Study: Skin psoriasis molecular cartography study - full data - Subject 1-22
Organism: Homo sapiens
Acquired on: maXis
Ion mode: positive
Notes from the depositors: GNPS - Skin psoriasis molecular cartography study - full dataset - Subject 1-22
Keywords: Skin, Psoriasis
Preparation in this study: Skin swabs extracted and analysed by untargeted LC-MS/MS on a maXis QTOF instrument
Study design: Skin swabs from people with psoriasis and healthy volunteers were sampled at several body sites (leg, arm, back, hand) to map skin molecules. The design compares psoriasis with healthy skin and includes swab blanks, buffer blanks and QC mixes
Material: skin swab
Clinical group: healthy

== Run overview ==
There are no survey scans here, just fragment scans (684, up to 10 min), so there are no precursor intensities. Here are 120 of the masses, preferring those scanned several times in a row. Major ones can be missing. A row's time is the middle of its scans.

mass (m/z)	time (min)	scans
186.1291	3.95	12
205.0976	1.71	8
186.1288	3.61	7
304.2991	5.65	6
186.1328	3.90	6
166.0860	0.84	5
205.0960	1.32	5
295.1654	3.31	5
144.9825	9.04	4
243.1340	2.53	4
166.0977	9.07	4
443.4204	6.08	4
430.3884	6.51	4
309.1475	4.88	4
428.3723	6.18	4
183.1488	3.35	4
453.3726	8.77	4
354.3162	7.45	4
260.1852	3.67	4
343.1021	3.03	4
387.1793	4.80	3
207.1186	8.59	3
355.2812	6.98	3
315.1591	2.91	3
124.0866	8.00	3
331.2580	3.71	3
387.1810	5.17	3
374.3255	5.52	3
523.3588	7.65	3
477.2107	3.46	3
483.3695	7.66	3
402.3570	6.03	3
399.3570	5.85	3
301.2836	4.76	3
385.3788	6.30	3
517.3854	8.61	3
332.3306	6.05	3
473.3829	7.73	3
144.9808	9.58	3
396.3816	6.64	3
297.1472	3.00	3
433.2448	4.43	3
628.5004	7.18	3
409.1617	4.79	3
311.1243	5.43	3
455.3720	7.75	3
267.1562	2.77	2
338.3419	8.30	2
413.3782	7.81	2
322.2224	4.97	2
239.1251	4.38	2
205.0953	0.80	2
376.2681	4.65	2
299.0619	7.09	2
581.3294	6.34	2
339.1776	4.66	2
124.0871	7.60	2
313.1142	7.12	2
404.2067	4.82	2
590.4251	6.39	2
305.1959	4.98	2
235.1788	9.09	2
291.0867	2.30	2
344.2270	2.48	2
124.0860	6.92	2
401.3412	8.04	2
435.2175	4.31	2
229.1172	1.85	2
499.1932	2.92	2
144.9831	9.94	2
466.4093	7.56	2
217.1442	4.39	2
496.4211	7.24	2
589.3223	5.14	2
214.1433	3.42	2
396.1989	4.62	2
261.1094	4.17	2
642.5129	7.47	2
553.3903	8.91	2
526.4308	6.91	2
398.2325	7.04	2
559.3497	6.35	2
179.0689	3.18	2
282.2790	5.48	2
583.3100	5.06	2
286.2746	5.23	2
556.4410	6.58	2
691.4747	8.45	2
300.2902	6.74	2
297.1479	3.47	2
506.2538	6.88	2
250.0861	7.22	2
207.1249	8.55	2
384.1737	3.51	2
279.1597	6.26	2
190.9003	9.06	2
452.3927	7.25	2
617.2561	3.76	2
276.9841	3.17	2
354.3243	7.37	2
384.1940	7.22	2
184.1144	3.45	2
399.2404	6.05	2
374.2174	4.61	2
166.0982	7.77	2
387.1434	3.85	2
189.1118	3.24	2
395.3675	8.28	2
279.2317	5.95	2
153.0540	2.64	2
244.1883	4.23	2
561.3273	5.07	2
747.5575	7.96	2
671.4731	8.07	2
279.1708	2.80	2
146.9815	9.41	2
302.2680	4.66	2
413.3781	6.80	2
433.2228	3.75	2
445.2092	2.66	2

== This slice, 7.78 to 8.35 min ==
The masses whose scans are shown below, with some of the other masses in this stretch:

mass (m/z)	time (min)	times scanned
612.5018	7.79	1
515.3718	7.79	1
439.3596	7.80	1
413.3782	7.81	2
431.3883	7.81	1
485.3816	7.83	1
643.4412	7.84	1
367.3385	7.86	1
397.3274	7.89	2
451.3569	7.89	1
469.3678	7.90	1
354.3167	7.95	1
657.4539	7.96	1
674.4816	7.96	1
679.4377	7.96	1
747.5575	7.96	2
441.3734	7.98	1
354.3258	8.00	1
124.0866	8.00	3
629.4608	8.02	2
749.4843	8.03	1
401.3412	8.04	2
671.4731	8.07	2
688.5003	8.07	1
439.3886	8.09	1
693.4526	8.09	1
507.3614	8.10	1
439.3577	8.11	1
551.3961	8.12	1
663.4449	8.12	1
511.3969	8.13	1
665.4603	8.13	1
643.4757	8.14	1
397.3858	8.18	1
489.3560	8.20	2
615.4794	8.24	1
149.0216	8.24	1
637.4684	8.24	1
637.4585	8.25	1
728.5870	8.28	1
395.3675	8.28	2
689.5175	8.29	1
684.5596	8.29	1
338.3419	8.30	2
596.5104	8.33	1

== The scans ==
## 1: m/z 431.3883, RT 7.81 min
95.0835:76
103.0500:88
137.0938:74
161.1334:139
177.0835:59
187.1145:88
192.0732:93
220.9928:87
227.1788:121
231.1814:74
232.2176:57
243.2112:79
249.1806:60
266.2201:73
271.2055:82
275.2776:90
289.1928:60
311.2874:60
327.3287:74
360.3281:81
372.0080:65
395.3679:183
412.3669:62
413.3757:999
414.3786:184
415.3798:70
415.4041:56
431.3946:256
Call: Composition C29H51O2+; not identified further. Estimated probability 0.97.
Peak formulas, by exact mass: 161.1334 C12H17+ | 227.1788 C17H23+ | 243.2112 C18H27+ loss of C11H24O2 | 395.3679 C29H47+ loss of 2 H2O | 413.3757 C29H49O+ loss of H2O

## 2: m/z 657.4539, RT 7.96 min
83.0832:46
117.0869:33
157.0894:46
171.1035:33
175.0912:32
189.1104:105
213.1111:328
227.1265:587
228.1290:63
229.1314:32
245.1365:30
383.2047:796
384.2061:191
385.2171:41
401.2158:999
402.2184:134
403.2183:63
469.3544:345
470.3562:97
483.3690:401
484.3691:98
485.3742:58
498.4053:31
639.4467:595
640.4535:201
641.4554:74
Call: Tentative composition C36H65O10+.
Peak formulas, by exact mass: 213.1111 C11H17O4+ | 227.1265 C12H19O4+ | 383.2047 C20H31O7+ | 401.2158 C20H33O8+ | 469.3544 C27H49O6+ loss of C9H16O4 | 483.3690 C28H51O6+ loss of C8H14O4 | 639.4467 C36H63O9+ loss of H2O | 640.4535 C36H64O9+•

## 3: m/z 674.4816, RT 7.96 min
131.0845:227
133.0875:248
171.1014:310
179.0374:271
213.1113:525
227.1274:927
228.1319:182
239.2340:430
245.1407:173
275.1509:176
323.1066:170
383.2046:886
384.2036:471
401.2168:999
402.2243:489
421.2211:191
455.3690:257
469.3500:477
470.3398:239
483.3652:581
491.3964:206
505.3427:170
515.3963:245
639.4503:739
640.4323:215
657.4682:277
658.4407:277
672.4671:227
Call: Composition C36H68NO10+; not identified further. A better scan would help confirm this. Estimated probability 0.92.
Peak formulas, by exact mass: 131.0845 C10H11+ | 171.1014 C9H15O3+ | 213.1113 C11H17O4+ | 227.1274 C12H19O4+ | 245.1407 C15H19NO2+• | 275.1509 C16H21NO3+• | 401.2168 C20H33O8+ | 402.2243 C20H34O8+• | 469.3500 C27H49O6+ | 483.3652 C28H51O6+ loss of C8H17NO4 | 515.3963 C29H55O7+ loss of C7H13NO3 | 639.4503 C36H63O9+ loss of H2O + NH3

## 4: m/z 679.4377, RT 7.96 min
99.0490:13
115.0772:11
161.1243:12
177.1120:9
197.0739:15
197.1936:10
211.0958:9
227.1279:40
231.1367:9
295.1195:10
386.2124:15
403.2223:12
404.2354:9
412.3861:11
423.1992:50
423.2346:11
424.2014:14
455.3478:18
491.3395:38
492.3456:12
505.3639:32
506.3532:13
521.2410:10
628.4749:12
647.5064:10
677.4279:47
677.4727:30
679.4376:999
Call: Tentative composition C36H64NaO10+. Estimated probability 0.58.
Peak formulas, by exact mass: 211.0958 C11H15O4+ | 227.1279 C12H19O4+ | 295.1195 C15H19O6+ | 423.1992 C20H32NaO8+ | 455.3478 C28H48NaO3+ | 491.3395 C29H47O6+ | 505.3639 C34H49O3+ | 679.4376 precursor

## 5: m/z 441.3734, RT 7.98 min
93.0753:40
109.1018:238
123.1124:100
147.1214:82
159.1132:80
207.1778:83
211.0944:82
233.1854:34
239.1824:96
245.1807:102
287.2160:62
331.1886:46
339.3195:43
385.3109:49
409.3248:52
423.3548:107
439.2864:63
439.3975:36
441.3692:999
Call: Tentative composition C30H49O2+.

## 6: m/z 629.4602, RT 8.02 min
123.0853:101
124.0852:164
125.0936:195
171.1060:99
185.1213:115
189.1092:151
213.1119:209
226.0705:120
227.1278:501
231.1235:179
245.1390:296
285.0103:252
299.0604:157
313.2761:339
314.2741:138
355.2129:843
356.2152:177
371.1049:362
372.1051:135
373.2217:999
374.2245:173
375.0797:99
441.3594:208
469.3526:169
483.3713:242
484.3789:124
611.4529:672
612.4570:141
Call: Tentative composition C35H65O9+. A better scan would help confirm this. Estimated probability 0.81.
Peak formulas, by exact mass: 213.1119 C11H17O4+ | 227.1278 C12H19O4+ | 231.1235 C11H19O5+ | 245.1390 C12H21O5+ | 355.2129 C19H31O6+ | 373.2217 C19H33O7+ | 441.3594 C26H49O5+ loss of C9H16O4 | 469.3526 C27H49O6+ loss of C8H16O3 | 483.3713 C28H51O6+ loss of C7H14O3 | 611.4529 C35H63O8+ loss of H2O

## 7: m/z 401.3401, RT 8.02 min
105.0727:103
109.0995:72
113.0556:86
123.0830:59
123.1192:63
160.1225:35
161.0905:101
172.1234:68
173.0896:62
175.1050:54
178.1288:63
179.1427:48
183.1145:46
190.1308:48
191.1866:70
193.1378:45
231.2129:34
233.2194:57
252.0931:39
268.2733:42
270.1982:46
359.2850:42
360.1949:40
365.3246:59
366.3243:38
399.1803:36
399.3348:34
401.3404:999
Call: Composition C27H45O2+; not identified further. A better scan would help confirm this.

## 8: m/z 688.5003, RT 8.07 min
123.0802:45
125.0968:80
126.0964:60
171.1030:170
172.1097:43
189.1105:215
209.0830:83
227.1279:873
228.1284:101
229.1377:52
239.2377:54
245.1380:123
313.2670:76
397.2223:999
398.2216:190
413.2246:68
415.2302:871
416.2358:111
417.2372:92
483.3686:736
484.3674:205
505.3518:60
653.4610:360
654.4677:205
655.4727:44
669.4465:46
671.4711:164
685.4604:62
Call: Composition C37H70NO10+; not identified further. Estimated probability 0.96.
Peak formulas, by exact mass: 123.0802 C8H11O+ | 125.0968 C8H13O+ | 171.1030 C12H13N+• | 189.1105 C9H17O4+ | 227.1279 C12H19O4+ | 239.2377 C16H31O+ | 245.1380 C12H21O5+ | 415.2302 C21H35O8+ | 483.3686 C28H51O6+ | 653.4610 C37H65O9+ loss of H2O + NH3 | 654.4677 C37H66O9+• | 671.4711 C37H67O10+ loss of NH3

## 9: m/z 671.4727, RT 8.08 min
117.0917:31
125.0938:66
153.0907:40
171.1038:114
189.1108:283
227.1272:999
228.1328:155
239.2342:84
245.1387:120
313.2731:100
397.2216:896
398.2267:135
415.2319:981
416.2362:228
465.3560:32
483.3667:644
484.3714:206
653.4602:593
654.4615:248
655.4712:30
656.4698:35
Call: Tentative composition C37H67O10+.
Peak formulas, by exact mass: 153.0907 C9H13O2+ | 189.1108 C9H17O4+ | 227.1272 C12H19O4+ | 245.1387 C12H21O5+ | 313.2731 C19H37O3+ | 397.2216 C21H33O7+ | 415.2319 C21H35O8+ | 483.3667 C28H51O6+ loss of C9H16O4 | 653.4602 C37H65O9+ loss of H2O

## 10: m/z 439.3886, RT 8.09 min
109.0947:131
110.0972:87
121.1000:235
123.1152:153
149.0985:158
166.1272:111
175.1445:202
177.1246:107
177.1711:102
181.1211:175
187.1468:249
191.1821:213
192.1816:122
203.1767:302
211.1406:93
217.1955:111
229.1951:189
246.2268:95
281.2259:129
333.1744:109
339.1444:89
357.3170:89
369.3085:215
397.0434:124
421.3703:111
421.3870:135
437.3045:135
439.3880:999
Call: Fragments with one fitting formula: 110.0972 C7H12N+. Ranked ion formulas (unconfirmed): C26H51N2O3+, score 0.38. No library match.

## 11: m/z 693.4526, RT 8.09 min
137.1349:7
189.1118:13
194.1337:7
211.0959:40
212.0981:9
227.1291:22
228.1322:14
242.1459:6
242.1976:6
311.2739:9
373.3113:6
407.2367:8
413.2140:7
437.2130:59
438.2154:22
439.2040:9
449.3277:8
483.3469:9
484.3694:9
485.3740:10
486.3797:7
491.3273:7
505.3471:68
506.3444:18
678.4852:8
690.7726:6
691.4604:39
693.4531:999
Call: Tentative composition C37H66NaO10+.
Peak formulas, by exact mass: 189.1118 C9H17O4+ | 211.0959 C11H15O4+ | 227.1291 C12H19O4+ | 311.2739 C23H35+ | 373.3113 C25H41O2+ | 437.2130 C21H34NaO8+ | 449.3277 C27H45O5+ | 483.3469 C29H48NaO4+ | 505.3471 C28H50NaO6+ loss of C9H16O4 | 693.4531 precursor

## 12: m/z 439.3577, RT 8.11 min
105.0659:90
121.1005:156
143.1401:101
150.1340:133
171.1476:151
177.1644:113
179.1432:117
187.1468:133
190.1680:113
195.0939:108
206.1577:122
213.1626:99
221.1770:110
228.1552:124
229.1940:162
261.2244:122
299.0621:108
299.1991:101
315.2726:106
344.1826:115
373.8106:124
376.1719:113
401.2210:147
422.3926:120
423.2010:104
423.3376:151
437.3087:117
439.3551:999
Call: Tentative composition C30H47O2+.

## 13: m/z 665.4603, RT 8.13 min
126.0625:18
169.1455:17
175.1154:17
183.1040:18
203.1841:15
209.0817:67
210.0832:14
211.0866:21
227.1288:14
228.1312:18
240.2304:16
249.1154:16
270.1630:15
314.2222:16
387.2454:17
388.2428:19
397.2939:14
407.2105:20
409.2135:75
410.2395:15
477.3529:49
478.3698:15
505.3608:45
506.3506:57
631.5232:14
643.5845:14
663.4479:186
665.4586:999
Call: Composition C36H66NaO9+; not identified further. This ion alone may not settle the call.

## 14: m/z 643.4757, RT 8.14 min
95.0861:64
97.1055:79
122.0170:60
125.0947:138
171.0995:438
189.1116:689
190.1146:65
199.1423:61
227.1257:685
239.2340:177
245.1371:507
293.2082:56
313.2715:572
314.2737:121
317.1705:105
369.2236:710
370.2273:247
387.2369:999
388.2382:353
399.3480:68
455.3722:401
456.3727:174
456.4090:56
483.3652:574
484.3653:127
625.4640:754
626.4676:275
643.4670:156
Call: Tentative composition C36H67O9+.
Peak formulas, by exact mass: 95.0861 C7H11+ | 125.0947 C8H13O+ | 189.1116 C9H17O4+ | 245.1371 C12H21O5+ | 313.2715 C19H37O3+ | 387.2369 C20H35O7+ | 399.3480 C24H47O4+ | 455.3722 C27H51O5+ loss of C9H16O4 | 483.3652 C28H51O6+ loss of C8H16O3 | 625.4640 C36H65O8+ loss of H2O

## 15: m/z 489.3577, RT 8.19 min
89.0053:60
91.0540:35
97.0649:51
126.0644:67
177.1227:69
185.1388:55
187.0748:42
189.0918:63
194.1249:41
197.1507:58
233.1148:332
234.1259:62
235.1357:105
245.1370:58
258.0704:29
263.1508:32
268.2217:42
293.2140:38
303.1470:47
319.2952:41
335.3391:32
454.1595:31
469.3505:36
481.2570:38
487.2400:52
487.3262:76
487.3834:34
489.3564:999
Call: Tentative composition C30H49O5+.

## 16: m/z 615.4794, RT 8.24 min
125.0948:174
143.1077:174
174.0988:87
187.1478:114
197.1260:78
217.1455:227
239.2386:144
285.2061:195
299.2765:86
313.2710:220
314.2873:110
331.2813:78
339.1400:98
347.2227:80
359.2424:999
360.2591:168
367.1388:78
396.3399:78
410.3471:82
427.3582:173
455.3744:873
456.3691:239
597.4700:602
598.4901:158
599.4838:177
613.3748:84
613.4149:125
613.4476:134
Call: Neutral losses: H2O to 597.4700. Fragments with one fitting formula: 143.1077 C8H15O2+. Formula: undetermined. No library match.

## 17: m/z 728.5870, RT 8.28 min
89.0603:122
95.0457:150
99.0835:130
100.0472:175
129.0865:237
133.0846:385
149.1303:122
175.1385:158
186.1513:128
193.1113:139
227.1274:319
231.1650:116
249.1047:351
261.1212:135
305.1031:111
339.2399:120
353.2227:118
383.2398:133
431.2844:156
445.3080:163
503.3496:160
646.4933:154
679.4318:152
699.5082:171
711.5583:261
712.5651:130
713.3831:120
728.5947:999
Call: Neutral losses: NH3 to 711.5583. Fragments with one fitting formula: 89.0603 C4H9O2+. Formula: undetermined. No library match.

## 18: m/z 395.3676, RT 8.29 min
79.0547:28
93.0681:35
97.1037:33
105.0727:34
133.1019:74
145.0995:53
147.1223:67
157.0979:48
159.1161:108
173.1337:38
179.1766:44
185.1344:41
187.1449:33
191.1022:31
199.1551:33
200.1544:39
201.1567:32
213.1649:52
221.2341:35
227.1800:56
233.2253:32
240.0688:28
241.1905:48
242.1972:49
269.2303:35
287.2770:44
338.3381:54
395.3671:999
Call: Tentative composition C29H47+. A better scan would help confirm this.

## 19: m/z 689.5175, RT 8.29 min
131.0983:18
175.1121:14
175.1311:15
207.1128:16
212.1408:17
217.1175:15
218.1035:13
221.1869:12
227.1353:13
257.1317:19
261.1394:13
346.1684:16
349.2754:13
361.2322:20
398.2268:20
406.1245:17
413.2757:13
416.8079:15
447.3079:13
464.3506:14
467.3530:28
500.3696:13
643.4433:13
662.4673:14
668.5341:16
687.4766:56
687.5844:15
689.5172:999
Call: Tentative composition C36H74NaO10+. This ion alone may not settle the call.

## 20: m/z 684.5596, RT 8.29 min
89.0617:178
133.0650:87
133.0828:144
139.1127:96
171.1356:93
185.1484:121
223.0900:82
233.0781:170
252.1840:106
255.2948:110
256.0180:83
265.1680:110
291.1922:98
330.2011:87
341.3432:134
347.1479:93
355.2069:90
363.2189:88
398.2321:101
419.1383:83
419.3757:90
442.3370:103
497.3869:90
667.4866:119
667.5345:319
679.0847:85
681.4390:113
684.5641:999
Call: Tentative composition C36H78NO10+. A better scan would help confirm this.

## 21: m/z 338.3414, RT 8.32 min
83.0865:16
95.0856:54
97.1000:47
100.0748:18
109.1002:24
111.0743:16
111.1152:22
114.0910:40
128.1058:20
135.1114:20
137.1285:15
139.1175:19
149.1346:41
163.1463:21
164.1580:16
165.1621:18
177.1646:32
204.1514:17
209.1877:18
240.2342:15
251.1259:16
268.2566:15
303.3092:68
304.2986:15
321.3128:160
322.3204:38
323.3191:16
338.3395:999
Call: Likely the lipid FA 22:1 amide (C22H43NO, [M+H]+). Estimated probability 0.90.
Peak formulas, by exact mass: 83.0865 C6H11+ | 95.0856 C7H11+ | 97.1000 C7H13+ | 100.0748 C5H10NO+ | 109.1002 C8H13+ | 114.0910 C6H12NO+ | 128.1058 C7H14NO+ | 177.1646 C13H21+ | 304.2986 C21H38N+ | 321.3128 C22H41O+ loss of NH3 | 338.3395 precursor

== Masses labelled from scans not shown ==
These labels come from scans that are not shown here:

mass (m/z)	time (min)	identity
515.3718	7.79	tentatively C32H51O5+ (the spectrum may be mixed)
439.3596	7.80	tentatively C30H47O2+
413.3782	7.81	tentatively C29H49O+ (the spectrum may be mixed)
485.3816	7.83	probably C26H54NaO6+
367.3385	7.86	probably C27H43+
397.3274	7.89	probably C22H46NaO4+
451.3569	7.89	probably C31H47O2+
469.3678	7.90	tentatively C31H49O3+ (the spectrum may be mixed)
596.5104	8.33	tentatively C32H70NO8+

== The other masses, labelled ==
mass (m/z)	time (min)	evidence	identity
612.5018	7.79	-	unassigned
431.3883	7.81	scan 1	C29H51O2+
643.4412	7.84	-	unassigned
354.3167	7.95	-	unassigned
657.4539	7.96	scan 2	tentatively C36H65O10+
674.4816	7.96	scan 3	probably C36H68NO10+
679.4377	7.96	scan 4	tentatively C36H64NaO10+
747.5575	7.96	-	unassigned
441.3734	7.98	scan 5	tentatively C30H49O2+
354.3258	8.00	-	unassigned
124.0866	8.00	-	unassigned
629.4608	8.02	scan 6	tentatively C35H65O9+
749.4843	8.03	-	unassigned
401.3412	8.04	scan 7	probably C27H45O2+
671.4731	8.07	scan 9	tentatively C37H67O10+
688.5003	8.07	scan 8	C37H70NO10+
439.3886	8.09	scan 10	unassigned
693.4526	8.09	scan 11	tentatively C37H66NaO10+
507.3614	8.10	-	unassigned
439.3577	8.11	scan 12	tentatively C30H47O2+
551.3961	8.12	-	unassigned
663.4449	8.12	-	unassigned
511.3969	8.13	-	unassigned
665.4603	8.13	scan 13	probably C36H66NaO9+
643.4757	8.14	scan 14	tentatively C36H67O9+
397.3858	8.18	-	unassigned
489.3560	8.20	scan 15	tentatively C30H49O5+
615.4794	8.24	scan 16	unassigned
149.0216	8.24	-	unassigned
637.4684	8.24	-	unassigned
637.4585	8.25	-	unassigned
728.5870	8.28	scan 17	unassigned
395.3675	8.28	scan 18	tentatively C29H47+
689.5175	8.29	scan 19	tentatively C36H74NaO10+
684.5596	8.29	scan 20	tentatively C36H78NO10+
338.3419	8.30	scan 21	likely FA 22:1 amide, C22H43NO [M+H]+, usually a lab contaminant